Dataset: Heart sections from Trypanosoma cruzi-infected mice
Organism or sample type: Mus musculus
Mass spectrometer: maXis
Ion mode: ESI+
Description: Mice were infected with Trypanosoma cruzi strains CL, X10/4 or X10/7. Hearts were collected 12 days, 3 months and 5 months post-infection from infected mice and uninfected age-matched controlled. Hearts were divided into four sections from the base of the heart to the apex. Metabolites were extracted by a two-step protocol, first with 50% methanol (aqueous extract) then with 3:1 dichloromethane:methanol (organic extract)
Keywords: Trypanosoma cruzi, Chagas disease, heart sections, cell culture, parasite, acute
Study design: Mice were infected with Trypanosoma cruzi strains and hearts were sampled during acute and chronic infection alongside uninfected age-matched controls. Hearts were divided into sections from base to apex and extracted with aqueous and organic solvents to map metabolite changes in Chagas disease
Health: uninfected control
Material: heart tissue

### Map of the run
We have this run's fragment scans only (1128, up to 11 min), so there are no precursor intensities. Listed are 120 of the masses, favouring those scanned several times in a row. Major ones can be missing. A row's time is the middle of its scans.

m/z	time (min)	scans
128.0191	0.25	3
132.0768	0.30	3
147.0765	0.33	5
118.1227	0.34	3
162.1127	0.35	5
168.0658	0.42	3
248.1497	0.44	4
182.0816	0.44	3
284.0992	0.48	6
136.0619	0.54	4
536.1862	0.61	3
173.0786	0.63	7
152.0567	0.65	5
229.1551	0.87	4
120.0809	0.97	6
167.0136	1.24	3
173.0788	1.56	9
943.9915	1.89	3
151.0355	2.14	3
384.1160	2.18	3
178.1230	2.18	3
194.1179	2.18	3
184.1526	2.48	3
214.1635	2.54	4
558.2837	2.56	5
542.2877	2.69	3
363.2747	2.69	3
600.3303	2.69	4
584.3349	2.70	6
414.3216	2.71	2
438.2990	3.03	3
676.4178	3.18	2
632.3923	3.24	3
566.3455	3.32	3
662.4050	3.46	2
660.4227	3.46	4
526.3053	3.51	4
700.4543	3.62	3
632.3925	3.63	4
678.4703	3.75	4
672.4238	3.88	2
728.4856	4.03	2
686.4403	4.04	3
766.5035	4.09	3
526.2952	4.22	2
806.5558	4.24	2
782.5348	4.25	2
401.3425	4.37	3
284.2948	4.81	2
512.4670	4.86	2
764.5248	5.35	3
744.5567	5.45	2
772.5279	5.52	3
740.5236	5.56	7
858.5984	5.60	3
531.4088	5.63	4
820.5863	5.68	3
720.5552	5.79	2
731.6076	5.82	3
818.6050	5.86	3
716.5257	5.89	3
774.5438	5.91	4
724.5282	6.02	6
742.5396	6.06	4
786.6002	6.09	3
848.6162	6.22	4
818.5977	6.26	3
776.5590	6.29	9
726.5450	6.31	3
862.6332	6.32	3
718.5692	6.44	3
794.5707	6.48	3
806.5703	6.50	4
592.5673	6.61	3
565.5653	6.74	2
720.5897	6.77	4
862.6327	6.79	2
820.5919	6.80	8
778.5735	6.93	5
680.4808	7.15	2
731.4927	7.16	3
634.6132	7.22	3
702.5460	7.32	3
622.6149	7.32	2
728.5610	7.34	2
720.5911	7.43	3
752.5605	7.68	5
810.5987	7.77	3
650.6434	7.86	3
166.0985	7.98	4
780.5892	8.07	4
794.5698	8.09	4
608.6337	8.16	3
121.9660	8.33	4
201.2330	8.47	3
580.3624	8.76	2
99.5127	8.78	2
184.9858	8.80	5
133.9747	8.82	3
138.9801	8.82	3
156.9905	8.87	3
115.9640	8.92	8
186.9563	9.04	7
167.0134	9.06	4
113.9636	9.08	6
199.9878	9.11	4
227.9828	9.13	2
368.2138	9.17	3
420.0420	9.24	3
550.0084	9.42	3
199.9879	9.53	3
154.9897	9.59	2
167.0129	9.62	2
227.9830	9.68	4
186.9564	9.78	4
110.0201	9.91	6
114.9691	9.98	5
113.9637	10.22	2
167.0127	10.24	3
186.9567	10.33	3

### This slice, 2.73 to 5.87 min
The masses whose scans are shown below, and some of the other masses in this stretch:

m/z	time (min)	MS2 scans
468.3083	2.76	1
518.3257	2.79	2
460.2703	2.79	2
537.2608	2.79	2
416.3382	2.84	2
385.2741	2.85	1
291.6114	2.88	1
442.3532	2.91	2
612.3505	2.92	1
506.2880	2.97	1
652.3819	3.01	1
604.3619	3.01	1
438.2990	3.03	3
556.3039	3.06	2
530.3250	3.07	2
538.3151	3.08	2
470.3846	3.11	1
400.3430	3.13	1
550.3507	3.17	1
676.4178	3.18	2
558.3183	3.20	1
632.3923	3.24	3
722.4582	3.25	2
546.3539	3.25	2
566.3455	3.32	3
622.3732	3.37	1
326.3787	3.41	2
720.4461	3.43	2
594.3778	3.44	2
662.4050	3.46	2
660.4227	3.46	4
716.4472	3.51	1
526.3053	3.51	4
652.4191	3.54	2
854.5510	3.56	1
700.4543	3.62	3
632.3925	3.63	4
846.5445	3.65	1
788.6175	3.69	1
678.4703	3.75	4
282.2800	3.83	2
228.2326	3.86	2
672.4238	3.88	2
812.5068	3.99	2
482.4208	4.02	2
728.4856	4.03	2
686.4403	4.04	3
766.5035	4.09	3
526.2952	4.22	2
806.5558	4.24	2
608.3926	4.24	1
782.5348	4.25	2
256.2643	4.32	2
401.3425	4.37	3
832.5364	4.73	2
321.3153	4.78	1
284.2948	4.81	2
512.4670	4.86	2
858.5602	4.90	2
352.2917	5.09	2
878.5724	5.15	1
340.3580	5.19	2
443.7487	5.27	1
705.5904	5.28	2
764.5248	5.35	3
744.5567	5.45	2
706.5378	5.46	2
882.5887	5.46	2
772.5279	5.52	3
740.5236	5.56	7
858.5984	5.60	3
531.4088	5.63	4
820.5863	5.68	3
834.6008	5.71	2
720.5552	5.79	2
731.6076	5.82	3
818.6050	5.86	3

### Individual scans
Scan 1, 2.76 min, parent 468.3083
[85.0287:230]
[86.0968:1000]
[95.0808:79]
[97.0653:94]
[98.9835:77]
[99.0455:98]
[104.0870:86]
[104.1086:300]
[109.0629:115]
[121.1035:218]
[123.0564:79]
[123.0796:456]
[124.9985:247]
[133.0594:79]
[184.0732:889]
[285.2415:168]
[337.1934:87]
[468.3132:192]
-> Assigned ions: 123.0796 C8H11O+, 86.0968 C5H12N+, 85.0287 C4H5O2+. The ion is C22H47NO7P+. Class: Glycerophospholipids.

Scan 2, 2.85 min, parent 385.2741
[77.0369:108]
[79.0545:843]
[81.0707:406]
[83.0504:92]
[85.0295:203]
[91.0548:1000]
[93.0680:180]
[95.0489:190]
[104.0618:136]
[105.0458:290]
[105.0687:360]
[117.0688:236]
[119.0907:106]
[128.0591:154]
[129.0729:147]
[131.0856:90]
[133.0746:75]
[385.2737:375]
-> The ion is C25H37O3+.

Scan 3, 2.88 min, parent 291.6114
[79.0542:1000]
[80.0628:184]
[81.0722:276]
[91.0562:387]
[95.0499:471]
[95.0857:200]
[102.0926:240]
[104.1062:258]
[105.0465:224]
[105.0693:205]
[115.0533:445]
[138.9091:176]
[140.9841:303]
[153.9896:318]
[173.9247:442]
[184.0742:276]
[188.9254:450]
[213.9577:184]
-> Small ions: 79.0542 C6H7+.

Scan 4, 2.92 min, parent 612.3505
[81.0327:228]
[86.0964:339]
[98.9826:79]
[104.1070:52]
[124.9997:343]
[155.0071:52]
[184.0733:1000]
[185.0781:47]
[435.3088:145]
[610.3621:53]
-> Small ions: 104.1070 C5H14NO+, 86.0964 C5H12N+.

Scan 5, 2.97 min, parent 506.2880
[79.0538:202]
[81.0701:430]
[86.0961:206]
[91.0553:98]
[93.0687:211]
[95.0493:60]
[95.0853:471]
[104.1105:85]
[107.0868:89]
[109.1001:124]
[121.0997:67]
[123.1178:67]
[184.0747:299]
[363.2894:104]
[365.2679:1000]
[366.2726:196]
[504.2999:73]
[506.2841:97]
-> Fragment formulas: 365.2679 C22H37O4+, 95.0853 C7H11+, 86.0961 C5H12N+, 81.0701 C6H9+. The ion is C24H45NO8P+. Class: Glycerophospholipids.

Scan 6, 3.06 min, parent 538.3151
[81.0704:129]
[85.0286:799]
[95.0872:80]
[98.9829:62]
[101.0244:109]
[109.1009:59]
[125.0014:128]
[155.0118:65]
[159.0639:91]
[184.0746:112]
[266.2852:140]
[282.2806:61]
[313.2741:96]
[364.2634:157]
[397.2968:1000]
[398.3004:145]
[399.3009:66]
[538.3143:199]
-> The ion is C25H49NO9P+. Class: Glycerophospholipids.

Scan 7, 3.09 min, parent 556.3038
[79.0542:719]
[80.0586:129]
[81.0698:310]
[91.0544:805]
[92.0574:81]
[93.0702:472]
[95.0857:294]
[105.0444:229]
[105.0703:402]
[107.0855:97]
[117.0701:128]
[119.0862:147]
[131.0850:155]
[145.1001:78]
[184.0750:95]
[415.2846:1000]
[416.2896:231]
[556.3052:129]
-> Assigned product ions: 415.2846 C26H39O4+, 91.0544 C7H7+, 79.0542 C6H7+. The ion is C28H47NO8P+. Class: Glycerophospholipids.

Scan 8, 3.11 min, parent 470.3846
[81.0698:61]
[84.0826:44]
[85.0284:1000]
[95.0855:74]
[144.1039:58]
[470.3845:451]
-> The ion is C27H52NO5+. Class: Fatty Acyls.

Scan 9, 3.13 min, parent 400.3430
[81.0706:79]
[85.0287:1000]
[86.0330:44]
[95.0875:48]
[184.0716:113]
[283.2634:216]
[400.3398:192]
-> Assigned product ions: 283.2634 C18H35O2+, 85.0287 C4H5O2+, 81.0706 C6H9+. The ion is C23H46NO4+. Class: Fatty Acyls.

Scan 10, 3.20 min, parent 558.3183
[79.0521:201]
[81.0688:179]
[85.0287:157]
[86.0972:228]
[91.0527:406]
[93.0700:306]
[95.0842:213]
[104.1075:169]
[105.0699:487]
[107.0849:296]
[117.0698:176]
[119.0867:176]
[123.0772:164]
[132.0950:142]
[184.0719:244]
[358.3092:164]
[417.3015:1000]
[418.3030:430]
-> Assigned product ions: 417.3015 C26H41O4+, 105.0699 C8H9+, 93.0700 C7H9+. Ion formula probably C28H49NO8P+.

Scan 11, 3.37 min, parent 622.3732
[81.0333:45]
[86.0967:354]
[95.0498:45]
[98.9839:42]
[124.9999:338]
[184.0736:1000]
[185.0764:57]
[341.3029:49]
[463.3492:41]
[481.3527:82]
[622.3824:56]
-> The ion is C30H57NO10P+. Class: Glycerophospholipids.

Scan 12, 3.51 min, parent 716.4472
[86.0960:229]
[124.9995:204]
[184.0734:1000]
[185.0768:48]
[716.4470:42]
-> The ion is C35H68NNaO10P+. This ion alone may not settle the call.

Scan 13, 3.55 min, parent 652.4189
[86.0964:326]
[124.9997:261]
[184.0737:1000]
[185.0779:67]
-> The ion is C32H63NO10P+. Class: Glycerophospholipids.

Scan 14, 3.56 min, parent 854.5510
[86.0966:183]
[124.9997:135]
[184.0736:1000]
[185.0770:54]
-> Tentatively the lipid PC 38:6;O3 (C46H80NO11P, [M+H]+).

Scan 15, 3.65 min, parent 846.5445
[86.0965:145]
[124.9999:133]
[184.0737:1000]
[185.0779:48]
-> Tentatively the lipid PC 36:4;O4 (C44H80NO12P, [M+H]+).

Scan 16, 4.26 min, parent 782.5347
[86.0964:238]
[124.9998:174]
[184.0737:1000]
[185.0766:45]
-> Ion formula probably C43H77NO9P+.

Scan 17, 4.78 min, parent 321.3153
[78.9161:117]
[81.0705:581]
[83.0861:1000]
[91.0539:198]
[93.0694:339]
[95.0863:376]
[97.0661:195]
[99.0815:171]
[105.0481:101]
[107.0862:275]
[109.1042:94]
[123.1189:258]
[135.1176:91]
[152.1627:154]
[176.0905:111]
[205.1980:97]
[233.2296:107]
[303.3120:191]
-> The ion is C22H41O+.

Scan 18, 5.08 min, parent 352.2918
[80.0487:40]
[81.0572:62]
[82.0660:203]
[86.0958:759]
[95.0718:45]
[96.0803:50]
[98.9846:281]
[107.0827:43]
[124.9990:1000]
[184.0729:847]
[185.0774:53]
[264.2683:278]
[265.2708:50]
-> Small ions: 96.0803 C6H10N+, 86.0958 C5H12N+.

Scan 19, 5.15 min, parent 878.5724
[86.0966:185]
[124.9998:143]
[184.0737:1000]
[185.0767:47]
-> PC 44:12, C52H80NO8P, [M+H]+; phosphatidylcholine by its class-specific fragments.

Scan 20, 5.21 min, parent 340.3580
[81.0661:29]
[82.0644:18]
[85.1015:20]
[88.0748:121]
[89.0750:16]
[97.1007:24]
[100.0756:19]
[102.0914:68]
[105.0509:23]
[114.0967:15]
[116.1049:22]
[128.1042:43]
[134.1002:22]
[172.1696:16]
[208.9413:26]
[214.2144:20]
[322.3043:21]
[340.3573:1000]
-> Ion C22H46NO+, likely [M+H]+ of C22H45NO; structure open.
Ranked candidates for C22H45NO [M+H]+: Docosanamide, CCCCCCCCCCCCCCCCCCCCCC(N)=O: 39%; other: 61%

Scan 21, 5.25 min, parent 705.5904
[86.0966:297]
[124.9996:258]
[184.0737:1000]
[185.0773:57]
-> Lipid: SM 34:0;O2 (C39H81N2O6P, [M+H]+). Sum composition; the individual chains are not resolved.

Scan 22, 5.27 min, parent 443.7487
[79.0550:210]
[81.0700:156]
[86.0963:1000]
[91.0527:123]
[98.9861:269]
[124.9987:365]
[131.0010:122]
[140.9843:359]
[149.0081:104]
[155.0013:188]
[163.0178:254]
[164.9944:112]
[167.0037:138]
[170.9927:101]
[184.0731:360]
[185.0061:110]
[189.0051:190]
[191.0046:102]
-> Small ions: 86.0963 C5H12N+, 81.0700 C6H9+, 79.0550 C6H7+.

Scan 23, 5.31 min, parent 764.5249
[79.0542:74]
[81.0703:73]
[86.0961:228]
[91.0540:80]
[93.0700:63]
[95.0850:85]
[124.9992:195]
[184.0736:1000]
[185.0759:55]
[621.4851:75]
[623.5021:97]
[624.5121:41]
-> Ion formula probably C43H75NO8P+. Class: Glycerophospholipids.

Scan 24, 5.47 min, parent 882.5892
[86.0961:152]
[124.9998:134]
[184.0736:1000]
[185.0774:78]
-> Ion formula probably C52H83NO8P+. The selected precursor is its M+2 isotope peak.

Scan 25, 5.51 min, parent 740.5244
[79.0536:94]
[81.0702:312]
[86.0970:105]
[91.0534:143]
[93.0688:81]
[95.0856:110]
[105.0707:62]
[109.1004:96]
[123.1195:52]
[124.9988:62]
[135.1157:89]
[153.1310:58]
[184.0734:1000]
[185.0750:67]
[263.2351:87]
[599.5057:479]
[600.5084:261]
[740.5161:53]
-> Neutral losses: C2H8NO4P to 599.5057. Ion formula probably C41H75NO8P+. Class: Glycerophospholipids.

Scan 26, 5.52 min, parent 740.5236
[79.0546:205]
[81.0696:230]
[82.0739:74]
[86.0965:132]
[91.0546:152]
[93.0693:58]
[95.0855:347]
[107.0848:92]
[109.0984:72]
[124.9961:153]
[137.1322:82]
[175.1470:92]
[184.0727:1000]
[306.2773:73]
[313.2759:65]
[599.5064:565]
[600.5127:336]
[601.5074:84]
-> Neutral losses: C2H8NO4P to 599.5064. Ion formula probably C41H75NO8P+. Class: Glycerophospholipids.

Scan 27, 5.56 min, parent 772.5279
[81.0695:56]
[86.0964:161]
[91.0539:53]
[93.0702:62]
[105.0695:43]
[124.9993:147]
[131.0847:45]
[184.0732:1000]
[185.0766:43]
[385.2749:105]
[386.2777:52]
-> Ion formula probably C45H75NO7P+. This ion alone may not settle the call.

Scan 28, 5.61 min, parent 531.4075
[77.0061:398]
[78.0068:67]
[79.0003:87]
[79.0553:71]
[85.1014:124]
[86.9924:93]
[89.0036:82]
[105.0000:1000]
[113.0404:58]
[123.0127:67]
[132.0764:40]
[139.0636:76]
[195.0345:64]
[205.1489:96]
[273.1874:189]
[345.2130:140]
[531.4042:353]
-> Ion C30H59O5S+, likely [M+H]+ of C30H58O5S; structure open. This scan alone may not settle the call.
Ranked candidates for C30H58O5S [M+H]+: Didodecyl 3,3'-sulphinylbispropionate, CCCCCCCCCCCCOC(=O)CC[S+]([O-])CCC(=O)OCCCCCCCCCCCC: 24%; CCCCCCCCCCCCOC(=O)CCSCCC(=O)OCCCCCCC(O)CCCCC: 3%; other: 73%

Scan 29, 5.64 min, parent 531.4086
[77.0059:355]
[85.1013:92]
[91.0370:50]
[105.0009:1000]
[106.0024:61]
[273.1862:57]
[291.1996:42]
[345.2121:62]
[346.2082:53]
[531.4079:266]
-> Ion C30H59O5S+, likely [M+H]+ of C30H58O5S; structure open. Class: Carboxylic acids and derivatives.
Ranked candidates for C30H58O5S [M+H]+: Didodecyl 3,3'-sulphinylbispropionate, CCCCCCCCCCCCOC(=O)CC[S+]([O-])CCC(=O)OCCCCCCCCCCCC: 44%; CCCCCCCCCCCCOC(=O)CCSCCC(=O)OCCCCCCC(O)CCCCC: 4%; CCCCCCCCCCCCOC(=O)CCSCC(O)C(=O)OCCCCCCCCCCCC: 3%; CCCCCCCCCCCCOC(=O)CCSCCC(=O)OCCCCCCCCCCCCO (in silico): 3%; other: 46%

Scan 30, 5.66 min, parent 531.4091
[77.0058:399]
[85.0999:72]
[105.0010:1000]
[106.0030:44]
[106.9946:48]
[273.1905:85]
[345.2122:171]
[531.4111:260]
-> Ion C30H59O5S+, likely [M+H]+ of C30H58O5S; structure open. Class: Carboxylic acids and derivatives. This scan alone may not settle the call.
Ranked candidates for C30H58O5S [M+H]+: Didodecyl 3,3'-sulphinylbispropionate, CCCCCCCCCCCCOC(=O)CC[S+]([O-])CCC(=O)OCCCCCCCCCCCC: 9%; CCCCCCCCCCCCOC(=O)CCSCC(O)C(=O)OCCCCCCCCCCCC: 5%; CCCCCCCCCCCCOC(=O)CCSCCC(=O)OCCCCCCCCCCCCO (in silico): 5%; other: 81%

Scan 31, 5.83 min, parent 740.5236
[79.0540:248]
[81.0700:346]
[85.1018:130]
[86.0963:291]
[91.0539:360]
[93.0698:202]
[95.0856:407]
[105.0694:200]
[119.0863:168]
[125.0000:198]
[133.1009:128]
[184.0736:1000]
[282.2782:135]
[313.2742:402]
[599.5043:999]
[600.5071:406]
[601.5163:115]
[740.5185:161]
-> Neutral losses: C2H8NO4P to 599.5043. Fragments: 599.5043 C39H67O4+, 313.2742 C19H37O3+, 95.0856 C7H11+, 91.0539 C7H7+, 86.0963 C5H12N+, 81.0700 C6H9+. Ion formula probably C41H75NO8P+. Class: Glycerophospholipids.

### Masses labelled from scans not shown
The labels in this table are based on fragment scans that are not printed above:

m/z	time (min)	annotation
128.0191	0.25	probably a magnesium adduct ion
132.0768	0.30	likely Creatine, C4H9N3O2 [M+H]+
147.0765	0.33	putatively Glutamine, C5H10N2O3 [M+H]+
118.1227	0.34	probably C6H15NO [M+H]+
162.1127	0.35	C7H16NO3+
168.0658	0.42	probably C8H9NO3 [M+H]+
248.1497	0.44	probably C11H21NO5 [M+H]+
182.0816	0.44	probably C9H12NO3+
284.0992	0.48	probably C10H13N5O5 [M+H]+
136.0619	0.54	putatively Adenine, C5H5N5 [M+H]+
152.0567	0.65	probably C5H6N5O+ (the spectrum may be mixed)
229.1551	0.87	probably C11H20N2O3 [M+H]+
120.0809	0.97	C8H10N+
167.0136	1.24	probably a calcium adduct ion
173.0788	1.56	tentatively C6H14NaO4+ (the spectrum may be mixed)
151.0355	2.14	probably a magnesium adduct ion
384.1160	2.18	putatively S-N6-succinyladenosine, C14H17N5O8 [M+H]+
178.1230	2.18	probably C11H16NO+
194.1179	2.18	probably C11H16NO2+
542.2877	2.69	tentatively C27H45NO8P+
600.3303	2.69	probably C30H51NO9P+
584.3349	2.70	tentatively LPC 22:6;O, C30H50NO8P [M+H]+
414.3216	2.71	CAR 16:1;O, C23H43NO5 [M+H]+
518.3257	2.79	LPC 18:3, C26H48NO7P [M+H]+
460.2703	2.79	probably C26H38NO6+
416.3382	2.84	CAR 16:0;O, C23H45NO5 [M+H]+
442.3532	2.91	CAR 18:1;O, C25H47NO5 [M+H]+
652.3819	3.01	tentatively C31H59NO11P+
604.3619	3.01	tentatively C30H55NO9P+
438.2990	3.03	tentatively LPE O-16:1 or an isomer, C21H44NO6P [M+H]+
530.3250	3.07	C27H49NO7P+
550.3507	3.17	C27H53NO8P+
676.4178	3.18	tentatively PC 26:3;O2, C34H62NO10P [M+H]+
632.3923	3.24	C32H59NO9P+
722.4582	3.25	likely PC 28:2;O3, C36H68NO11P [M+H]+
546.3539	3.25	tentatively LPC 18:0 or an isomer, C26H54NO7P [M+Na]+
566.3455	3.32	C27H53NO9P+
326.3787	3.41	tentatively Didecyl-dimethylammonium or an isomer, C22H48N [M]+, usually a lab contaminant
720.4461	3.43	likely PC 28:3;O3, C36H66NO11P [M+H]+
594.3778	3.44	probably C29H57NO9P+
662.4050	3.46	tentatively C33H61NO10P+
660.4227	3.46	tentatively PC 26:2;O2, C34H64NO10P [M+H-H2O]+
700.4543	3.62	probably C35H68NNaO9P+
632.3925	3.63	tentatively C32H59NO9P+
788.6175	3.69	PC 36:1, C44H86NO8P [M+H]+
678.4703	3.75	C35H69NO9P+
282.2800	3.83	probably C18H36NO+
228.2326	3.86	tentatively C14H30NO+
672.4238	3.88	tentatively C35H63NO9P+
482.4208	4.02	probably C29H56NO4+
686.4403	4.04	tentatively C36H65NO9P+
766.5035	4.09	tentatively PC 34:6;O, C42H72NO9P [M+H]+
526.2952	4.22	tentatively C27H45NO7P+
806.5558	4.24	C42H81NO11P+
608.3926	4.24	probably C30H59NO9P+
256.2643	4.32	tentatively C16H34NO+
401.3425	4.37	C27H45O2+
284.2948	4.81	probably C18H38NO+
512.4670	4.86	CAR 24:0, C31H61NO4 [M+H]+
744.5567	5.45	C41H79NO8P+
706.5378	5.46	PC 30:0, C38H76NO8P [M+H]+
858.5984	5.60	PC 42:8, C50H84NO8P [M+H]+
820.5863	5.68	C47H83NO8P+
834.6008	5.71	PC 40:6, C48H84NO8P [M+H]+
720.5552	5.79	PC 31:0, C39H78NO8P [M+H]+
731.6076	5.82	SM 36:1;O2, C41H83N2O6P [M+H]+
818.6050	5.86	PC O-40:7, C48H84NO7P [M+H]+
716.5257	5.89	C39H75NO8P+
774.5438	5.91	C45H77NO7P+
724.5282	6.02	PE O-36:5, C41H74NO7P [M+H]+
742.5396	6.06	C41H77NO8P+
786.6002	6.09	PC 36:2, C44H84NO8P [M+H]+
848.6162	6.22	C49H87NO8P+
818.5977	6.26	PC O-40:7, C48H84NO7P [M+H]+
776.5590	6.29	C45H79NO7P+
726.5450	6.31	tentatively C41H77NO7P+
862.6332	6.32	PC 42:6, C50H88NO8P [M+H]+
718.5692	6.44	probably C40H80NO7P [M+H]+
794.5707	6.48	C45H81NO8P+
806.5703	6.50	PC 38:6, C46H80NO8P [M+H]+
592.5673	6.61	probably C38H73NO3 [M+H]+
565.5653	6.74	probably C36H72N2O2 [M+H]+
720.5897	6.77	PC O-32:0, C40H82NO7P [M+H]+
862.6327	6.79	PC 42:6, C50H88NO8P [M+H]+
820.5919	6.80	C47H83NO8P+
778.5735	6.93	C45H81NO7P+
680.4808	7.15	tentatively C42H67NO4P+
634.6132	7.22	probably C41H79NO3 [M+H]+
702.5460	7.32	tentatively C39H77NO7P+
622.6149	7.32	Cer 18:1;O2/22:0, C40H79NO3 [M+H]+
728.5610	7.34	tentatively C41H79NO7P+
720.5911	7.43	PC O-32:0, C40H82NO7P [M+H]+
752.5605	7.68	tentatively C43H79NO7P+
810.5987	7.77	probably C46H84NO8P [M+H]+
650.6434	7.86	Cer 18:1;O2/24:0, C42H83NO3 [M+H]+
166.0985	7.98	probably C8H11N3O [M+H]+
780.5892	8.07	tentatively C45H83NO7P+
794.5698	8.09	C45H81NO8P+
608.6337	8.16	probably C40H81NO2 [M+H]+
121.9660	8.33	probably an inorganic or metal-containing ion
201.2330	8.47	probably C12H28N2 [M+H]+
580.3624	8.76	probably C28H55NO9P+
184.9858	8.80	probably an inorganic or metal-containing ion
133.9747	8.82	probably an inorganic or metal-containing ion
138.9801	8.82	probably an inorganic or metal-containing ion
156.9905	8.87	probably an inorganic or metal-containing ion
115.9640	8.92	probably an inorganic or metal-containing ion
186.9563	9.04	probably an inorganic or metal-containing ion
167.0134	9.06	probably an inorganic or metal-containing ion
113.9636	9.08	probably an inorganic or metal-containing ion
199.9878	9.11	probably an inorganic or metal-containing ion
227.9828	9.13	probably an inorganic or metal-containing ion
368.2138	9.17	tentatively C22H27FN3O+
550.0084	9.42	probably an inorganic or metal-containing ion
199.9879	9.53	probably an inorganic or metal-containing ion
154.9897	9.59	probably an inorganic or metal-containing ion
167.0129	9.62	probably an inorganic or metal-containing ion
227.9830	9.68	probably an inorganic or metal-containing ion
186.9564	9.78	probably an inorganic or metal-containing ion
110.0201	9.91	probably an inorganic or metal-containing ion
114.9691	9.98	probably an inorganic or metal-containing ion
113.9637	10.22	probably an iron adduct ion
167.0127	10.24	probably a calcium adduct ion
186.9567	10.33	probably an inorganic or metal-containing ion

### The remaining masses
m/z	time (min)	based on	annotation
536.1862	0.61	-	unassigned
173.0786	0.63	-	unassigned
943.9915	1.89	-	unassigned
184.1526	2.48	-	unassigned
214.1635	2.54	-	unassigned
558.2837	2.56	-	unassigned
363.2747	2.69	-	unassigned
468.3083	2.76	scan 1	C22H47NO7P+
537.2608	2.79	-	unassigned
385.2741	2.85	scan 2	C25H37O3+
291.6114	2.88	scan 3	unassigned
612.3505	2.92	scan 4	unassigned
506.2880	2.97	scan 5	C24H45NO8P+
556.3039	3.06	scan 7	C28H47NO8P+
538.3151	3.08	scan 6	C25H49NO9P+
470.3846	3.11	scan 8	C27H52NO5+
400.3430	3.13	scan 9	C23H46NO4+
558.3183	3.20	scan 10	tentatively C28H49NO8P+
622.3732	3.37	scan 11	C30H57NO10P+
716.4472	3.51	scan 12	probably C35H68NNaO10P+
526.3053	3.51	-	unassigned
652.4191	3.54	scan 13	C32H63NO10P+
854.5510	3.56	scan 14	tentatively PC 38:6;O3, C46H80NO11P [M+H]+
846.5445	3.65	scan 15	tentatively PC 36:4;O4, C44H80NO12P [M+H]+
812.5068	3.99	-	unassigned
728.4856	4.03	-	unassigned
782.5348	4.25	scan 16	tentatively C43H77NO9P+
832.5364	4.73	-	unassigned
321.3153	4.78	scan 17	C22H41O+
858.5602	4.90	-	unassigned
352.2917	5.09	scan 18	unassigned
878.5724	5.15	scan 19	PC 44:12, C52H80NO8P [M+H]+
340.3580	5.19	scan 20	probably C22H45NO [M+H]+
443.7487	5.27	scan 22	unassigned
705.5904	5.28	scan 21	SM 34:0;O2, C39H81N2O6P [M+H]+
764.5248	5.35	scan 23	tentatively C43H75NO8P+
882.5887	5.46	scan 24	perhaps an isotope peak of C52H83NO8P+
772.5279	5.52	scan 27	tentatively C45H75NO7P+
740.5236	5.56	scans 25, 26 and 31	tentatively C41H75NO8P+
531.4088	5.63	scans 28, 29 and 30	probably C30H58O5S [M+H]+
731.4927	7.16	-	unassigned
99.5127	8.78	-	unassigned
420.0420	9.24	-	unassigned